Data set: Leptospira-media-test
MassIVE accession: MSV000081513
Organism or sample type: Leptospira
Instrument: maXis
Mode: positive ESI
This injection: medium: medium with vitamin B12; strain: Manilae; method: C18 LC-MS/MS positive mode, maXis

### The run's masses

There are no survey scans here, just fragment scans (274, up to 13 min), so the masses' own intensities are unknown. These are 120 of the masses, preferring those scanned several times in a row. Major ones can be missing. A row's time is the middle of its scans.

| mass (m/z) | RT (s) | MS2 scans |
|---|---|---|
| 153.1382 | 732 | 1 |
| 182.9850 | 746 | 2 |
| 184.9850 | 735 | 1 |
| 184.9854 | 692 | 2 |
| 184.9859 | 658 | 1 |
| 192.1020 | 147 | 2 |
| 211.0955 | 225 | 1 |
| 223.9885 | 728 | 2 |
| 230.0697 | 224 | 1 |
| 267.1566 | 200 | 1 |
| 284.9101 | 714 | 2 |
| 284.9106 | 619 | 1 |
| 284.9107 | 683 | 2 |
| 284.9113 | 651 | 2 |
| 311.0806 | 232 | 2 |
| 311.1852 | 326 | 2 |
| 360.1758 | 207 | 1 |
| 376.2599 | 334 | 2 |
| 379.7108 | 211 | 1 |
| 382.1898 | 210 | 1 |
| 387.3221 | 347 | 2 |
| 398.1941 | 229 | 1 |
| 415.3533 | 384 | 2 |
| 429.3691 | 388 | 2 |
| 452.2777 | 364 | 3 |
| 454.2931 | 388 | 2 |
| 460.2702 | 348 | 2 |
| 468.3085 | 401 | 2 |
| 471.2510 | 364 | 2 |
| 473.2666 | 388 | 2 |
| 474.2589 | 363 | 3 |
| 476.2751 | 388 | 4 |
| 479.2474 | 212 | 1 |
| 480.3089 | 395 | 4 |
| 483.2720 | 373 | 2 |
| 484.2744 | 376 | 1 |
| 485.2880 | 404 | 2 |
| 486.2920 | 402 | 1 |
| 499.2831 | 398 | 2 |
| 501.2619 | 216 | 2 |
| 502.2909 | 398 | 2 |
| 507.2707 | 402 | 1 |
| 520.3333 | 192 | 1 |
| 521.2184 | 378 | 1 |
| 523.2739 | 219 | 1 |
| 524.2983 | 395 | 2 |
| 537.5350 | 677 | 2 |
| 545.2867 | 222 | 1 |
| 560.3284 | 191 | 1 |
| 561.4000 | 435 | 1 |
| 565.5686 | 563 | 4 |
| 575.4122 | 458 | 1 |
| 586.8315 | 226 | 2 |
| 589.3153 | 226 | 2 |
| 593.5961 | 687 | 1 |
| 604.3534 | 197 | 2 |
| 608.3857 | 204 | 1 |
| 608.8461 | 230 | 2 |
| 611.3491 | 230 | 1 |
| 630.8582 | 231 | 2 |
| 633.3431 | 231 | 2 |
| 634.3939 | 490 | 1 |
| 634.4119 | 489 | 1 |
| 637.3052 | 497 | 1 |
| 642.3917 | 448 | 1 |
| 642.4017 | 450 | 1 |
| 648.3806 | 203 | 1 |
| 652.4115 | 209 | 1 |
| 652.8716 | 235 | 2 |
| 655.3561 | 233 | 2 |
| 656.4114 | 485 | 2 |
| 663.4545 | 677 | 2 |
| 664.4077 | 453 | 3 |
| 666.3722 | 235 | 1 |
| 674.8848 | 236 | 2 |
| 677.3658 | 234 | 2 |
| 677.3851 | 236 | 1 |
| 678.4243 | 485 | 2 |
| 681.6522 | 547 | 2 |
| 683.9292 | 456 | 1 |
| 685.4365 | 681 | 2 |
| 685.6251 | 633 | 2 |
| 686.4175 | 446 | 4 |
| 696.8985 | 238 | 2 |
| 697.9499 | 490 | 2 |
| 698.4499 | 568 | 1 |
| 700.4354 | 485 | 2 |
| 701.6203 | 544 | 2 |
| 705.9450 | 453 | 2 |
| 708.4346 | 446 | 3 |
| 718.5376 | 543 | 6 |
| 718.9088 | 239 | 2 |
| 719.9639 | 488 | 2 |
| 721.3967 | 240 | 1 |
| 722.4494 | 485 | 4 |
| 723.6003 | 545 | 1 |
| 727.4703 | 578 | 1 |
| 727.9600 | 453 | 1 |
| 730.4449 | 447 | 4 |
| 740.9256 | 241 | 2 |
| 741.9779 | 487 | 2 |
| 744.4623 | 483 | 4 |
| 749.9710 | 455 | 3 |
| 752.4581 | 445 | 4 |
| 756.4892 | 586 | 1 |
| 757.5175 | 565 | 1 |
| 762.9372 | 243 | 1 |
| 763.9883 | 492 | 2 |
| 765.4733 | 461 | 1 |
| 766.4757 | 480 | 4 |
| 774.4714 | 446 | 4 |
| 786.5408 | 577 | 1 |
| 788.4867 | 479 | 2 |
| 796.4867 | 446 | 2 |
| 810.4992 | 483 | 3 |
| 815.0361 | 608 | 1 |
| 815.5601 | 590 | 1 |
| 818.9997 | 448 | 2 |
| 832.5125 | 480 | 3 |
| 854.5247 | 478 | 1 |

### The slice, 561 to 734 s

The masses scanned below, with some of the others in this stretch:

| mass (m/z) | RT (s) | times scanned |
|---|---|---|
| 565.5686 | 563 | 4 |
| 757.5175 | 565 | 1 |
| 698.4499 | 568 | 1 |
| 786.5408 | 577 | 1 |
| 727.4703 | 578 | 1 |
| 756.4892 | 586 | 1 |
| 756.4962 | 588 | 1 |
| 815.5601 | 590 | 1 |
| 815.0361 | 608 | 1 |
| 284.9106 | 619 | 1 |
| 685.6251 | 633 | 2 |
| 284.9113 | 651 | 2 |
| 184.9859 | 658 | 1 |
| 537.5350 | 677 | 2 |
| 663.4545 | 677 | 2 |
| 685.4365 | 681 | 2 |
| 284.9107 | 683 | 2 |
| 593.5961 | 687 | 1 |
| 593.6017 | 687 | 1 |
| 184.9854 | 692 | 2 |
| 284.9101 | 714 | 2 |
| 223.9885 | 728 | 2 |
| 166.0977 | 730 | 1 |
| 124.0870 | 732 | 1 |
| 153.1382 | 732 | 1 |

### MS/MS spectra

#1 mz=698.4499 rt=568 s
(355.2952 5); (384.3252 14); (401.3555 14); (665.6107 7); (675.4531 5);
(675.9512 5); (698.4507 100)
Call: Likely siloxane background ion. A better scan would help confirm this. Estimated probability 0.92.

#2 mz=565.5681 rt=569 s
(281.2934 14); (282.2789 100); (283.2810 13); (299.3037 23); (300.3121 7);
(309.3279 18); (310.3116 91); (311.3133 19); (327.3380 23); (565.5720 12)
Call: Likely N-[2-(hexadecanoylamino)ethyl]octadecanamide, CCCCCCCCCCCCCCCCCC(=O)NCCNC(=O)CCCCCCCCCCCCCCC or a close isomer (C36H72N2O2, [M+H]+). Estimated probability 0.73. Class: Fatty Acyls.

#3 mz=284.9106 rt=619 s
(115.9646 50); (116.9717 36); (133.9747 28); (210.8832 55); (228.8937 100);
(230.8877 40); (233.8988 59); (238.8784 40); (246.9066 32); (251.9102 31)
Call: Likely inorganic or metal-containing ion. Estimated probability 0.80.

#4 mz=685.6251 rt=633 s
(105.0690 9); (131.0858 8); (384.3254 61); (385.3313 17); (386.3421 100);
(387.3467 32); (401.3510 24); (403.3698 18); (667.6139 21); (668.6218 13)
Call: Mass differences fit H2O to 667.6139. Best ion formula, uncertain: C44H81N2O3+. Estimated probability 0.59.
Possible structures for C44H80N2O3 [M+H]+ (probability):
- 26% CCCCCCCCCCCCCCCCCC(=O)NCc1cccc(CNC(=O)CCCCCCCCCCC(O)CCCCCC)c1
- 74% other

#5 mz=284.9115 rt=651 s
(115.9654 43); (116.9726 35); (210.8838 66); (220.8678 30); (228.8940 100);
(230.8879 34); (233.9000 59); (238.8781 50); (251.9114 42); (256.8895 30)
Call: Likely inorganic or metal-containing ion. Estimated probability 0.80.

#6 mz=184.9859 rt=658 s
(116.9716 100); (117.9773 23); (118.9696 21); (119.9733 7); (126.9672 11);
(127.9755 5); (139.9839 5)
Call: Likely inorganic or metal-containing ion. Estimated probability 0.80.

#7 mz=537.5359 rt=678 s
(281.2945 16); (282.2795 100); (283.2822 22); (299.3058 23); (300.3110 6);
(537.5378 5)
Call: [M+H]+ of C34H68N2O2; a weak lead is N-[2-(hexadecanoylamino)ethyl]hexadecanamide, CCCCCCCCCCCCCCCC(=O)NCCNC(=O)CCCCCCCCCCCCCCC or something close to it. Estimated probability 0.66. Class: Fatty Acyls.

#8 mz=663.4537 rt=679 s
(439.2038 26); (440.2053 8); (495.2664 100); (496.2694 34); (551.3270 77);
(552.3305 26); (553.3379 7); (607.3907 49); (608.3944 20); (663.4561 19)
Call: Assigned ions: 607.3907 C38H56O4P+, 551.3270 C34H48O4P+, 495.2664 C30H40O4P+, 439.2038 C26H32O4P+. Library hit: Tris(2,4-di-tert-butylphenyl)phosphate; C42H63O4P; [M+H]+; CC(C)(C)c1ccc(OP(=O)(Oc2ccc(C(C)(C)C)cc2C(C)(C)C)Oc2ccc(C(C)(C)C)cc2C(C)(C)C)c(C(C)(C)C)c1. No standard was run, so an isomer is possible. Belongs to Organic acids and derivatives > Organic phosphoric acids and derivatives.

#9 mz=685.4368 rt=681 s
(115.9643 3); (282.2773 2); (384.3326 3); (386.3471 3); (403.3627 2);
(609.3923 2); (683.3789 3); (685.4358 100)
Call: Appears at about the same time as scan 8, and the two masses fit one molecule, C42H63O4P, as [M+H]+ there and [M+Na]+ here. So this ion is probably C42H63NaO4P+.

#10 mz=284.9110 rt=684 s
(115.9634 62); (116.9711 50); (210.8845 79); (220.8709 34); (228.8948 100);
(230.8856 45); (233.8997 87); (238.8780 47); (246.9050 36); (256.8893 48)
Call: Likely inorganic or metal-containing ion. Estimated probability 0.80.

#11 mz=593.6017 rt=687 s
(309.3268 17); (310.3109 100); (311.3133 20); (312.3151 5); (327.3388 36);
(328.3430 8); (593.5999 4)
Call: Likely CCCCCCCCCCCCCCCCCC(=O)NCCNC(=O)CCCCCCCCCCCCCCCCC or a close isomer (C38H76N2O2, [M+H]+). Estimated probability 0.75. Class: Fatty Acyls.

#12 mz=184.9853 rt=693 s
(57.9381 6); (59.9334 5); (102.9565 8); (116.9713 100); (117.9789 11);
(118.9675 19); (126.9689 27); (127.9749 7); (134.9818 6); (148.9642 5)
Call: Likely inorganic or metal-containing ion. Estimated probability 0.80.

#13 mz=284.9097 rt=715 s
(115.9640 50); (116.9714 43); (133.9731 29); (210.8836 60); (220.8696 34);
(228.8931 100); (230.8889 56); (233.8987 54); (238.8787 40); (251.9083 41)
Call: Likely inorganic or metal-containing ion. Estimated probability 0.80.

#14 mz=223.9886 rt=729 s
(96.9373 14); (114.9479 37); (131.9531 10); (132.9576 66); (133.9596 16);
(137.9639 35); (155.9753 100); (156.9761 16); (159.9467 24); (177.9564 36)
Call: Likely inorganic or metal-containing ion. Estimated probability 0.80.

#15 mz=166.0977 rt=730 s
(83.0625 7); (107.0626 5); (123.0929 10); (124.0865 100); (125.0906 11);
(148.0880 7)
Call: Mass differences fit C2H2O to 124.0865. Likely formula C8H11N3O ([M+H]+, ion C8H12N3O+). A better scan would help confirm this. Estimated probability 0.93.

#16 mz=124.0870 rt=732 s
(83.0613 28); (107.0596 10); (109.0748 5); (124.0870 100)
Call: Mass differences fit NH3 to 107.0596. Composition C6H10N3+; not identified further.

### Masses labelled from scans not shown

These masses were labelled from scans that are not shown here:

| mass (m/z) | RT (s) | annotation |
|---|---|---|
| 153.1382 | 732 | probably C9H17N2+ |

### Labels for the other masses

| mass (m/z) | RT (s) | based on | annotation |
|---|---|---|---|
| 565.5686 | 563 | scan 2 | likely N-[2-(hexadecanoylamino)ethyl]octadecanamide or an isomer, C36H72N2O2 [M+H]+, usually a lab contaminant |
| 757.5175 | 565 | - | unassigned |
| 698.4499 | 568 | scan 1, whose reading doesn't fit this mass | unassigned |
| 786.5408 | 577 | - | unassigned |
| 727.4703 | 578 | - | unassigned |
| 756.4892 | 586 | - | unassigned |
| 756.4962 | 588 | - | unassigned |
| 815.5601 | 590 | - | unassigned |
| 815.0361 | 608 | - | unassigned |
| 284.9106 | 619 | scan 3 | probably an inorganic or metal-containing ion |
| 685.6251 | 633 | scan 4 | tentatively C44H81N2O3+ |
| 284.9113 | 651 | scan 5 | probably an inorganic or metal-containing ion |
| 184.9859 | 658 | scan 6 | probably an inorganic or metal-containing ion |
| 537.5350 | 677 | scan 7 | tentatively N-[2-(hexadecanoylamino)ethyl]hexadecanamide or an isomer, C34H68N2O2 [M+H]+, usually a lab contaminant |
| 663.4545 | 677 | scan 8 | putatively Tris(2,4-di-tert-butylphenyl)phosphate, C42H63O4P [M+H]+, usually a lab contaminant |
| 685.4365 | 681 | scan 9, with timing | probably [M+Na]+ of the molecule that gives 663.4545 (putatively Tris(2,4-di-tert-butylphenyl)phosphate), usually a lab contaminant |
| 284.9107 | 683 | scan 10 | probably an inorganic or metal-containing ion |
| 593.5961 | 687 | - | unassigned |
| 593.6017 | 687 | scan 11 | likely CCCCCCCCCCCCCCCCCC(=O)NCCNC(=O)CCCCCCCCCCCCCCCCC or an isomer, C38H76N2O2 [M+H]+, usually a lab contaminant |
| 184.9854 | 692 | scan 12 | probably an inorganic or metal-containing ion |
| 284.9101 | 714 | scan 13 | probably an inorganic or metal-containing ion |
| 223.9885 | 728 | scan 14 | probably an inorganic or metal-containing ion |
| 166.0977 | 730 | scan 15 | probably C8H11N3O [M+H]+ |
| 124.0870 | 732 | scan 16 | probably C6H10N3+ |

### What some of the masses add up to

- At 677 s, 2 masses probably come from one molecule, putatively Tris(2,4-di-tert-butylphenyl)phosphate (C42H63O4P), usually a lab contaminant: 663.4545 [M+H]+ and 685.4365 [M+Na]+.